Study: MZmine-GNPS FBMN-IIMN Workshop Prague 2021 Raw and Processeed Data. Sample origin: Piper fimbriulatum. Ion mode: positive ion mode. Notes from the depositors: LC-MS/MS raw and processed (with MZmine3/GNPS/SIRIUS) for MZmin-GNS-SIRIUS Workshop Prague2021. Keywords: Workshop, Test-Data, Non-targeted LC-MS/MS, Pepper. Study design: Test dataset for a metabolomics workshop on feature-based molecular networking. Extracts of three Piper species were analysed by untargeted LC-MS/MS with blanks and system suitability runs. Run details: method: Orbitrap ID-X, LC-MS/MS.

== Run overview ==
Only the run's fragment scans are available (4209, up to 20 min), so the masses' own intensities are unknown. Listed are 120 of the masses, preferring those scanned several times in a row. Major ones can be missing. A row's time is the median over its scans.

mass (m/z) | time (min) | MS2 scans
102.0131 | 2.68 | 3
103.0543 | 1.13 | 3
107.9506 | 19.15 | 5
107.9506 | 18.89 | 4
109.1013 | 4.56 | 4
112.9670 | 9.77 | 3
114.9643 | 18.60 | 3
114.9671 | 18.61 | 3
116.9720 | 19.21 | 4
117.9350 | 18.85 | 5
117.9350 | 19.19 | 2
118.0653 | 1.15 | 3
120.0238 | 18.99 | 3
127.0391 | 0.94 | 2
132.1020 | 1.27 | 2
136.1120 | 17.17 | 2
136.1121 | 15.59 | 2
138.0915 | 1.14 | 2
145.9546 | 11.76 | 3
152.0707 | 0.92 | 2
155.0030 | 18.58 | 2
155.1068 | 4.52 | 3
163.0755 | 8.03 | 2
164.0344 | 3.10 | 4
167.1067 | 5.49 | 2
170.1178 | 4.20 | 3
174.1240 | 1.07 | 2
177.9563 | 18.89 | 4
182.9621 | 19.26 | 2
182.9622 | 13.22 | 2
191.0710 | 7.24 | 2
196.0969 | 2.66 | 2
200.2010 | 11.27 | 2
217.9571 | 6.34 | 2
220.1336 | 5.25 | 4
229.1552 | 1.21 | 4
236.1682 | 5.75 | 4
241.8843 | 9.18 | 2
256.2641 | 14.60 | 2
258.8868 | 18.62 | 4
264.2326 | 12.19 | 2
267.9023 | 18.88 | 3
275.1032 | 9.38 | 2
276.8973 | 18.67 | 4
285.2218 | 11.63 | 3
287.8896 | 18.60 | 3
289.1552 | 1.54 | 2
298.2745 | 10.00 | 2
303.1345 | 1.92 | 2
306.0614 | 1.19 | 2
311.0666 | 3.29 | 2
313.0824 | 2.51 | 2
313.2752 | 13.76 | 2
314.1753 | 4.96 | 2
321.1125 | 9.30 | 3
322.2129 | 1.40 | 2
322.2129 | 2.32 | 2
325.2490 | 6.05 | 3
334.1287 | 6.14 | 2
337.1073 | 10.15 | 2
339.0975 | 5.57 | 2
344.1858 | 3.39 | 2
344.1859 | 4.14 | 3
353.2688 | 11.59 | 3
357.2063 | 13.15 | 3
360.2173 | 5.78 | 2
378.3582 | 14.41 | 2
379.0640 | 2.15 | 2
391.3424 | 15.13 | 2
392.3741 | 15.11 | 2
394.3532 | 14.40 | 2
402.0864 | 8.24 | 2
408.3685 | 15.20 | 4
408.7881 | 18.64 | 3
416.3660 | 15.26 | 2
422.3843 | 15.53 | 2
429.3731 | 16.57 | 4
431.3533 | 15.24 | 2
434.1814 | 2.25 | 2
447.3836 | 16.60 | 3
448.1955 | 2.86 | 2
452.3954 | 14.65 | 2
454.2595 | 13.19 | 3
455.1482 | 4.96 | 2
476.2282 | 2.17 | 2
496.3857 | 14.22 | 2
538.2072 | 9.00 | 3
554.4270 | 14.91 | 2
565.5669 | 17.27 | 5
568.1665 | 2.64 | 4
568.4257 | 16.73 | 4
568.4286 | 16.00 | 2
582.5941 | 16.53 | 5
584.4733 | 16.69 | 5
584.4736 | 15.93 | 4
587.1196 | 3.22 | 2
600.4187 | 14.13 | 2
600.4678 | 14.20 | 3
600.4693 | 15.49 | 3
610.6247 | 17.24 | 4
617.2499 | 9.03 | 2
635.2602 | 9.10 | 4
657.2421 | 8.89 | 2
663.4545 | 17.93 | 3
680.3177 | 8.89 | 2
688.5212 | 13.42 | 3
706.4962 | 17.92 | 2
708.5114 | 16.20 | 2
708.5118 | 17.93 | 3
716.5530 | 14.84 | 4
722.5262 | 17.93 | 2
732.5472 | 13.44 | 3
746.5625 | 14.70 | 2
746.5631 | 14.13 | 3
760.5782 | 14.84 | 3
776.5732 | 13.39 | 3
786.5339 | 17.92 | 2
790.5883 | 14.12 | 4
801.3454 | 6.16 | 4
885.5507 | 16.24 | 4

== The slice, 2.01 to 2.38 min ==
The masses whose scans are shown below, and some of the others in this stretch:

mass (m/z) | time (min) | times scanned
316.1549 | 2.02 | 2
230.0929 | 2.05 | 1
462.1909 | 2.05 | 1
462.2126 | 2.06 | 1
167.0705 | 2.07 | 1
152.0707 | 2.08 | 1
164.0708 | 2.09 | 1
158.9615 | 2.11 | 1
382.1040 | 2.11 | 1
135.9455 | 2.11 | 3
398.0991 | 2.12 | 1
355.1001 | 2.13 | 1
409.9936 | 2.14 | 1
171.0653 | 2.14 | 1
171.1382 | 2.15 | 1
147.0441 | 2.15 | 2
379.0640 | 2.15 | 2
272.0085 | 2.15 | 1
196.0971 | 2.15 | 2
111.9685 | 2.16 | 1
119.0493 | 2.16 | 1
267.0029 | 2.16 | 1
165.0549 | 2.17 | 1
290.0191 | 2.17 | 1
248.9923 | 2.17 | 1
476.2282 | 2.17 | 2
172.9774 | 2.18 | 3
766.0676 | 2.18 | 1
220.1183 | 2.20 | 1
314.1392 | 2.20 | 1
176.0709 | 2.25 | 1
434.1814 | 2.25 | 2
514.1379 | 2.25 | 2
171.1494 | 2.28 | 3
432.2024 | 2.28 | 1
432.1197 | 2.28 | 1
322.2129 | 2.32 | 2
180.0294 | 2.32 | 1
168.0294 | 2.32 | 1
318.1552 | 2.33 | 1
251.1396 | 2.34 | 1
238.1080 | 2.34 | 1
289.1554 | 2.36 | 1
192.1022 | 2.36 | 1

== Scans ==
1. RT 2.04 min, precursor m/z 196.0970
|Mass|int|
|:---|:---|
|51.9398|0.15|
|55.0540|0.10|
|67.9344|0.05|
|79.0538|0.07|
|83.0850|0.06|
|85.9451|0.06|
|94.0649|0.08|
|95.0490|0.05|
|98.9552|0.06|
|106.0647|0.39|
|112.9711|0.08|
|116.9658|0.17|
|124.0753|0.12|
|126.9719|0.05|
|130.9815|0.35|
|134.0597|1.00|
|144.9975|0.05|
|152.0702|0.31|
Composition C10H14NO3+; not identified further. Confidence 0.99.
Possible structures for C10H13NO3 [M+H]+ (probability): 0.15 (2,8-dimethyl-4H-[1,3]dioxino[4,5-c]pyridin-5-yl)methanol, Cc1ncc(CO)c2c1OC(C)OC2; 0.85 something else
Fragment ions: 152.0702: C8H10NO2+ (loss of C2H4O); 134.0597: C8H8NO+ (loss of C2H6O2); 124.0753: C7H10NO+ (loss of C3H4O2); 106.0647: C7H8N+ (loss of C3H6O3); 95.0490: C6H7O+; 94.0649: C6H8N+; 83.0850: C6H11+; 79.0538: C6H7+; 55.0540: C4H7+

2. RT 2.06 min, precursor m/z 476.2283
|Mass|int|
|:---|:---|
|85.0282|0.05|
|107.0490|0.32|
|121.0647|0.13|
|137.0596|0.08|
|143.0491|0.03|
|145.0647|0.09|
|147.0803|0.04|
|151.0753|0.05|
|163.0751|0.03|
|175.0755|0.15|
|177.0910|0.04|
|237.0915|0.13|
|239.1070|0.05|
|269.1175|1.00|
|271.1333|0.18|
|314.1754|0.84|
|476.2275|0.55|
Tentative composition C25H34NO8+. Confidence 0.82.
Possible structures for C25H34NO8 [M]+ (probability): 0.18 COc1cc2c(cc1O)C(Cc1ccc(OC3OC(CO)C(O)C(O)C3O)cc1)[N+](C)(C)CC2; 0.82 something else
Fragment ions: 476.2275: precursor; 314.1754: C19H24NO3+; 269.1175: C17H17O3+; 239.1070: C16H15O2+; 175.0755: C11H11O2+; 151.0753: C9H11O2+; 145.0647: C10H9O+; 137.0596: C8H9O2+; 121.0647: C8H9O+; 107.0490: C7H7O+; 85.0282: C4H5O2+

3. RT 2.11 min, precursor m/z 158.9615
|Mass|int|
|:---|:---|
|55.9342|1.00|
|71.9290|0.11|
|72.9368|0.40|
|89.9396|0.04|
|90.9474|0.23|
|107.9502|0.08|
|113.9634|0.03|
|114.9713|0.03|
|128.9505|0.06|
Reads as salt cluster ion. Confidence 0.80.

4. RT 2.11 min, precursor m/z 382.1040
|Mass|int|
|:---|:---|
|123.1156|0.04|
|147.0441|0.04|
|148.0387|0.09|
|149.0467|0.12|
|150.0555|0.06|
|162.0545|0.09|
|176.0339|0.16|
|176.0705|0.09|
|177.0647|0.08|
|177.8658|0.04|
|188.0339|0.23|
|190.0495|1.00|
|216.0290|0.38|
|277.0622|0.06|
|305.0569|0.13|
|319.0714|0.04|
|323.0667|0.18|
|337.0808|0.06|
Tentative composition C19H16N3O6+. Confidence 0.74.
Fragment ions: 337.0808: C18H13N2O5+ (loss of CH3NO); 319.0714: C18H11N2O4+ (loss of CH5NO2); 216.0290: C11H6NO4+; 190.0495: C10H8NO3+; 188.0339: C10H6NO3+; 177.0647: C9H9N2O2+; 176.0705: C10H10NO2+; 176.0339: C9H6NO3+; 162.0545: C9H8NO2+; 150.0555: C8H8NO2+; 149.0467: C8H7NO2+•; 148.0387: C8H6NO2+

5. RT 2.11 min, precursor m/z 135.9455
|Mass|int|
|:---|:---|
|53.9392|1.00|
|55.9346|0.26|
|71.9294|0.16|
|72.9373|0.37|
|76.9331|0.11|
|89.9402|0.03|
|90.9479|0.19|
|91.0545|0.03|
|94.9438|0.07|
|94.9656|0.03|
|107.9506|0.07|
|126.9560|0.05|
Reads as inorganic or metal-containing ion. Confidence 0.80.

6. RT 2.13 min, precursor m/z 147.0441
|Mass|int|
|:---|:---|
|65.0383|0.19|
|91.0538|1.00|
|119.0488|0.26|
Composition C9H7O2+; not identified further. Confidence 1.00.
Fragment ions: 119.0488: C8H7O+ (loss of CO); 91.0538: C7H7+ (loss of C2O2); 65.0383: C5H5+ (loss of C4H2O2)

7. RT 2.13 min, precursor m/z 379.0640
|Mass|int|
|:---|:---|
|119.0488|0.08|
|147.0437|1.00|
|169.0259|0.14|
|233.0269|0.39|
Tentatively Coumaroyl + C6H9O8, O=C(C=Cc1ccc(O)cc1)OC(C(=O)O)C(O)C(O)C(O)C(=O)O (C15H16O10, [M+Na]+). Confidence 0.67.
Possible structures for C15H16O10 [M+Na]+ (probability): 0.67 Coumaroyl + C6H9O8, O=C(C=Cc1ccc(O)cc1)OC(C(=O)O)C(O)C(O)C(O)C(=O)O; 0.33 something else
Fragment ions: 233.0269: C6H10NaO8+; 169.0259: C9H6NaO2+; 147.0437: C9H7O2+; 119.0488: C8H7O+

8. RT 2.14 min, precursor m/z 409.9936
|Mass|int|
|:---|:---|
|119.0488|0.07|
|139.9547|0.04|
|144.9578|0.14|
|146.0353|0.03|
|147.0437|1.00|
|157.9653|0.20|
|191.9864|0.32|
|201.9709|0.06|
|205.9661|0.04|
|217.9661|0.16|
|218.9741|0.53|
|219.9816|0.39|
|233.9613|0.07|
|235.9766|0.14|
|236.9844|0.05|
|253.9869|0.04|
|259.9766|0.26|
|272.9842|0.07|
Reads as inorganic or metal-containing ion. Confidence 0.80.

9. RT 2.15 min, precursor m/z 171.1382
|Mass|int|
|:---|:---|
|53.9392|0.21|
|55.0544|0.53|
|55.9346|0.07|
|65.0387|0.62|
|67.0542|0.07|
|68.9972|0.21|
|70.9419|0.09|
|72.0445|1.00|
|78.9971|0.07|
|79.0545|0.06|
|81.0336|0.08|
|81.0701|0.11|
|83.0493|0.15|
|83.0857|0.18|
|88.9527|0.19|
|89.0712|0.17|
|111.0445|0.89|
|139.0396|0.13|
Composition C10H19O2+; not identified further. Some main peaks are unassigned, so the spectrum may be mixed.

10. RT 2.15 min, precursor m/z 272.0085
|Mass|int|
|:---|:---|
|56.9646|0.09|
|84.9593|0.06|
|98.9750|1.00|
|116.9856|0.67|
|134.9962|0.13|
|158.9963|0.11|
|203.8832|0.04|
Reads as inorganic or metal-containing ion. Confidence 0.80.

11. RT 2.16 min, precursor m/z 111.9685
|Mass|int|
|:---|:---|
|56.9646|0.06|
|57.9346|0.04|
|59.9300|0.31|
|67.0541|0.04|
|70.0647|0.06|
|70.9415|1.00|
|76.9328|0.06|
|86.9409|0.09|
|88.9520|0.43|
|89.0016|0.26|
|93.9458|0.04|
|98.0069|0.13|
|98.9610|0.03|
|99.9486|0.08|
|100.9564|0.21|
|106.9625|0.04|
Reads as inorganic or metal-containing ion. Confidence 0.80.

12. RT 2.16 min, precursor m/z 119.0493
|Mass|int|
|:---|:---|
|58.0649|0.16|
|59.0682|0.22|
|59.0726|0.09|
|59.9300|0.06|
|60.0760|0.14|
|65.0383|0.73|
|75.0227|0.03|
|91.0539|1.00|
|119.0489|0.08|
Composition C8H7O+; not identified further. Confidence 0.99.
Fragment ions: 119.0489: precursor; 91.0539: C7H7+ (loss of CO); 65.0383: C5H5+ (loss of C3H2O)

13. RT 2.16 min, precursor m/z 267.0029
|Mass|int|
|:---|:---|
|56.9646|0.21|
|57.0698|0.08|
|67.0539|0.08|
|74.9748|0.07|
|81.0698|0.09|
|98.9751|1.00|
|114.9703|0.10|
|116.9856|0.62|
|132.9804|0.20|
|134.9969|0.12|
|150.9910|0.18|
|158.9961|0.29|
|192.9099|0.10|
Reads as inorganic or metal-containing ion. Confidence 0.80.

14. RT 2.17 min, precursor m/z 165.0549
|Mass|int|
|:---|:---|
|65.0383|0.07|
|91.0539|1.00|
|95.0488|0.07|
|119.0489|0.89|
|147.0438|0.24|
Composition C9H9O3+; not identified further. Confidence 1.00. Class: Cinnamic acids and derivatives.
Fragment ions: 147.0438: C9H7O2+ (loss of H2O); 119.0489: C8H7O+ (loss of CH2O2); 95.0488: C6H7O+ (loss of C3H2O2); 91.0539: C7H7+ (loss of C2H2O3); 65.0383: C5H5+

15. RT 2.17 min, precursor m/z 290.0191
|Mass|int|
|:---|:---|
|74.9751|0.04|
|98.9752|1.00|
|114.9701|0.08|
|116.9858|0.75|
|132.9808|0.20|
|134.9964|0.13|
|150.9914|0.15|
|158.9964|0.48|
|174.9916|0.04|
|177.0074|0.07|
Reads as calcium adduct ion (CaC8H12NO8+). Confidence 0.80.

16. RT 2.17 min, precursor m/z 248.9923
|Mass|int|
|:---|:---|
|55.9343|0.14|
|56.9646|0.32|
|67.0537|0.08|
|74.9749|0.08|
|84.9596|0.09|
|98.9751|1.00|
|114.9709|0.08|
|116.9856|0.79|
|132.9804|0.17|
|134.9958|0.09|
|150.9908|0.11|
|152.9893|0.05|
Reads as inorganic or metal-containing ion. Confidence 0.80.

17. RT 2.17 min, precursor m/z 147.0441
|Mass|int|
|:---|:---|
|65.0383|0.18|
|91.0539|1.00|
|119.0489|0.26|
Composition C9H7O2+; not identified further. Confidence 1.00.
Fragment ions: 119.0489: C8H7O+ (loss of CO); 91.0539: C7H7+ (loss of C2O2); 65.0383: C5H5+ (loss of C4H2O2)

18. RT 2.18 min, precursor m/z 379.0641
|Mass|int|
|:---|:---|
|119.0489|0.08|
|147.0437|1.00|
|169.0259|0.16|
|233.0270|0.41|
Tentatively Coumaroyl + C6H9O8, O=C(C=Cc1ccc(O)cc1)OC(C(=O)O)C(O)C(O)C(O)C(=O)O (C15H16O10, [M+Na]+). Confidence 0.67.
Possible structures for C15H16O10 [M+Na]+ (probability): 0.67 Coumaroyl + C6H9O8, O=C(C=Cc1ccc(O)cc1)OC(C(=O)O)C(O)C(O)C(O)C(=O)O; 0.33 something else
Fragment ions: 233.0270: C6H10NaO8+; 169.0259: C9H6NaO2+; 147.0437: C9H7O2+; 119.0489: C8H7O+

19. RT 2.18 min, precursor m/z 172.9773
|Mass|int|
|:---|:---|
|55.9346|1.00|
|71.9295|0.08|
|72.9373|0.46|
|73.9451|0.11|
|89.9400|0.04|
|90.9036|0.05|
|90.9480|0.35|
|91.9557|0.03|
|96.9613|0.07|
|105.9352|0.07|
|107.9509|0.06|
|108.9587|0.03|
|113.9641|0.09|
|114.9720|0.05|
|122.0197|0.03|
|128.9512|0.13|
Reads as inorganic or metal-containing ion. Confidence 0.80.

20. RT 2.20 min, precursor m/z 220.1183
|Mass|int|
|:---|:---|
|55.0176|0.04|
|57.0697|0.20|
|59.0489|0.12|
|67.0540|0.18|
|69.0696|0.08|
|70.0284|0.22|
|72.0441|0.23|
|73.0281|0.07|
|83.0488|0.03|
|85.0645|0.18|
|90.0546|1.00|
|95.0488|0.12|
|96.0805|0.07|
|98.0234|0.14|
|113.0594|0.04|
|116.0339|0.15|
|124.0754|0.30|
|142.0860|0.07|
[M+H]+ of pantothenic acid (C9H17NO5); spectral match. CC(C)(CO)C(O)C(=O)NCCC(=O)O.
Fragment ions: 142.0860: C7H12NO2+ (loss of C2H6O3); 124.0754: C7H10NO+; 116.0339: C4H6NO3+ from *C(=O)NCCC(=O)O; 113.0594: C6H9O2+; 98.0234: C4H4NO2+; 96.0805: C6H10N+; 95.0488: C6H7O+; 90.0546: C3H8NO2+; 85.0645: C5H9O+; 83.0488: C5H7O+; 73.0281: C3H5O2+; 72.0441: C3H6NO+; 70.0284: C3H4NO+; 69.0696: C5H9+; 67.0540: C5H7+; 59.0489: C3H7O+; 57.0697: C4H9+; 55.0176: C3H3O+

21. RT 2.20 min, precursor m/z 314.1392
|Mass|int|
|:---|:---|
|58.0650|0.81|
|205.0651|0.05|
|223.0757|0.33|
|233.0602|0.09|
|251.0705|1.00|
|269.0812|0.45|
C18H20NO4+; most likely C18H20NO4 as [M]+. No structure assigned. Confidence 0.78.
Possible structures for C18H20NO4 [M]+ (probability): 0.17 C[N+]1(C)CCc2cc(O)c(O)c3c2C1Cc1ccc(O)c(O)c1-3 (in silico); 0.83 something else
Fragment ions: 251.0705: C16H11O3+; 223.0757: C15H11O2+ (loss of C3H9NO2); 205.0651: C15H9O+; 58.0650: C3H8N+

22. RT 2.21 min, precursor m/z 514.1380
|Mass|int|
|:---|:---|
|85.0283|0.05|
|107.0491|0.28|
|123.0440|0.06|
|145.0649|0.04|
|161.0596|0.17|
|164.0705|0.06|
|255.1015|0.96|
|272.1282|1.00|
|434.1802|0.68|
C22H28NO11S+; most likely C22H27NO11S as [M+H]+. No structure assigned. Confidence 0.99.
Fragment ions: 434.1802: C22H28NO8+ (loss of SO3); 272.1282: C16H18NO3+; 255.1015: C16H15O3+; 164.0705: C9H10NO2+; 161.0596: C10H9O2+; 145.0649: C10H9O+; 123.0440: C7H7O2+; 107.0491: C7H7O+; 85.0283: C4H5O2+

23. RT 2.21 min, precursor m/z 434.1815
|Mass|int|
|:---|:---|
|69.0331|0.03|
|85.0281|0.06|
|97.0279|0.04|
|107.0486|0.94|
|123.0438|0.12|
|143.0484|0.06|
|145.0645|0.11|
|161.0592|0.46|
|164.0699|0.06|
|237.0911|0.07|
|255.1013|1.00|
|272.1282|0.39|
Composition C22H28NO8+; not identified further. Confidence 1.00.
Fragment ions: 272.1282: C16H18NO3+; 255.1013: C16H15O3+; 237.0911: C16H13O2+; 164.0699: C9H10NO2+; 161.0592: C10H9O2+; 145.0645: C10H9O+; 143.0484: C10H7O+; 123.0438: C7H7O2+; 107.0486: C7H7O+; 85.0281: C4H5O2+

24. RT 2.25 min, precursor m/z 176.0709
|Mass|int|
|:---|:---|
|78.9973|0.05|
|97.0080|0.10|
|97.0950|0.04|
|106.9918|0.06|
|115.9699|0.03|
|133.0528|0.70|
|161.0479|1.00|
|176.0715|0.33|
Tentative composition C10H10NO2+.

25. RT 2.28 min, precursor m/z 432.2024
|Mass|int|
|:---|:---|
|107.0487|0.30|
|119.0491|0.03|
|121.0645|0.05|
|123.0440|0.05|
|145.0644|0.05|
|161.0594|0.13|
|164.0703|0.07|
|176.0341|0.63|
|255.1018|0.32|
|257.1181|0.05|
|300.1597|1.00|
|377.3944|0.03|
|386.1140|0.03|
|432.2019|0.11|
Tentative composition C23H30NO7+. Confidence 0.82.
Fragment ions: 432.2019: precursor; 300.1597: C18H22NO3+; 255.1018: C16H15O3+; 176.0341: C9H6NO3+; 164.0703: C9H10NO2+; 161.0594: C10H9O2+; 145.0644: C10H9O+; 123.0440: C7H7O2+; 121.0645: C8H9O+; 107.0487: C7H7O+

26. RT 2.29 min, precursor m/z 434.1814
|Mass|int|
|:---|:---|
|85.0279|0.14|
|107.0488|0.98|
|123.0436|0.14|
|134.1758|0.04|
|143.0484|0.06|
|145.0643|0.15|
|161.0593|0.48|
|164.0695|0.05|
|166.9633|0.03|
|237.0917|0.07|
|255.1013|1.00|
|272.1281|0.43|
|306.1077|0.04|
Tentatively OCC1OC(Oc2ccc(CC3NCCc4cc(O)c(O)cc43)cc2)C(O)C(O)C1O or a related isomer (C22H27NO8, [M+H]+). Confidence 0.53. Class: Isoquinolines and derivatives.
Possible structures for C22H27NO8 [M+H]+ (probability): 0.33 OCC1OC(Oc2ccc(CC3NCCc4cc(O)c(O)cc43)cc2)C(O)C(O)C1O; 0.67 something else
Fragment ions: 272.1281: C16H18NO3+; 255.1013: C16H15O3+; 164.0695: C9H10NO2+; 161.0593: C10H9O2+; 145.0643: C10H9O+; 143.0484: C10H7O+; 123.0436: C7H7O2+; 107.0488: C7H7O+; 85.0279: C4H5O2+

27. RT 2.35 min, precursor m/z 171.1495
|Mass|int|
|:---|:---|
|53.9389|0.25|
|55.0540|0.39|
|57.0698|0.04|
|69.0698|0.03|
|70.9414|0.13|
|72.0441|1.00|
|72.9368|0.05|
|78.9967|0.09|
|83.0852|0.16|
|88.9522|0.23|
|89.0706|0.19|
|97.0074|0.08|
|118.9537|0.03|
C9H19N2O+; most likely C9H18N2O as [M+H]+. No structure assigned. Confidence 0.94.
Possible structures for C9H18N2O [M+H]+ (probability): 0.50 3-Cyclohexyl-1,1-dimethylurea, CN(C)C(=O)NC1CCCCC1; 0.50 something else
Fragment ions: 89.0706: C3H9N2O+ (loss of C6H10); 83.0852: C6H11+ (loss of C3H8N2O); 72.0441: C3H6NO+ (loss of C6H13N); 57.0698: C4H9+; 55.0540: C4H7+

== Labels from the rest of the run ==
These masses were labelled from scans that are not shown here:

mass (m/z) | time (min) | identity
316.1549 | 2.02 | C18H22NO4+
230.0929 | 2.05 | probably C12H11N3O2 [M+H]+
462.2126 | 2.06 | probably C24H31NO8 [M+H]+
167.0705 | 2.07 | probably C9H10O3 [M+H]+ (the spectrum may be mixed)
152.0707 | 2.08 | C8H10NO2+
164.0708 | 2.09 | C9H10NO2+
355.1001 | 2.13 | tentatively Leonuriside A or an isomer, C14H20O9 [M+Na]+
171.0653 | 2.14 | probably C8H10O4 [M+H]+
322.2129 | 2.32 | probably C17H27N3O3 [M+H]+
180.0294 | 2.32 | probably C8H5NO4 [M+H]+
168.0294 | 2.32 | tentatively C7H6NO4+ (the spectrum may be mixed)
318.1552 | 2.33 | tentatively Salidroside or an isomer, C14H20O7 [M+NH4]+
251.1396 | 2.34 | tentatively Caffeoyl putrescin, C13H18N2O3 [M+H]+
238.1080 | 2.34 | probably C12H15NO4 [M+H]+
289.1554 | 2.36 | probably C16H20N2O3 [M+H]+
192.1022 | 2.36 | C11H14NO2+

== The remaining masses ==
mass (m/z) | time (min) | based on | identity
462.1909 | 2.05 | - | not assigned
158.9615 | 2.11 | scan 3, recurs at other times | probably a salt cluster ion (perhaps background, or a peak's tail)
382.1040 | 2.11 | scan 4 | tentatively C19H16N3O6+
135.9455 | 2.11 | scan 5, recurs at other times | probably an inorganic or metal-containing ion (perhaps background, or a peak's tail)
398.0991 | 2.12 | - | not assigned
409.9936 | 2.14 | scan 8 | probably an inorganic or metal-containing ion
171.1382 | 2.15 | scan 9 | probably C10H19O2+ (the spectrum may be mixed)
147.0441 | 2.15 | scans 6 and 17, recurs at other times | C9H7O2+ (perhaps background, or a peak's tail)
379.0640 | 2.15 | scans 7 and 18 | tentatively Coumaroyl + C6H9O8, C15H16O10 [M+Na]+
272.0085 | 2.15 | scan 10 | probably an inorganic or metal-containing ion
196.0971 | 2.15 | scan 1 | C10H14NO3+
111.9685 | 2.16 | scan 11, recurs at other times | probably an inorganic or metal-containing ion (perhaps background, or a peak's tail)
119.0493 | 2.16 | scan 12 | C8H7O+
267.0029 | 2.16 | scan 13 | probably an inorganic or metal-containing ion
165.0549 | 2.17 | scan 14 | C9H9O3+
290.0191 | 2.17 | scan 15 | probably a calcium adduct ion
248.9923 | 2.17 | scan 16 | probably an inorganic or metal-containing ion
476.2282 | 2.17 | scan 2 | tentatively C25H34NO8+
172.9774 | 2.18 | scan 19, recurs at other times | probably an inorganic or metal-containing ion (perhaps background, or a peak's tail)
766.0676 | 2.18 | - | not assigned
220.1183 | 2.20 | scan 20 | putatively pantothenic acid, C9H17NO5 [M+H]+
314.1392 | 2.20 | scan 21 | probably C18H20NO4 [M]+
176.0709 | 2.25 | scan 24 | tentatively C10H10NO2+
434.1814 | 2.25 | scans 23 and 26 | tentatively OCC1OC(Oc2ccc(CC3NCCc4cc(O)c(O)cc43)cc2)C(O)C(O)C1O or an isomer, C22H27NO8 [M+H]+
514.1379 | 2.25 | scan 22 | probably C22H27NO11S [M+H]+
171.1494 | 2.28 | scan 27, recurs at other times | probably C9H18N2O [M+H]+ (perhaps background, or a peak's tail)
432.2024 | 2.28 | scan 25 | tentatively C23H30NO7+
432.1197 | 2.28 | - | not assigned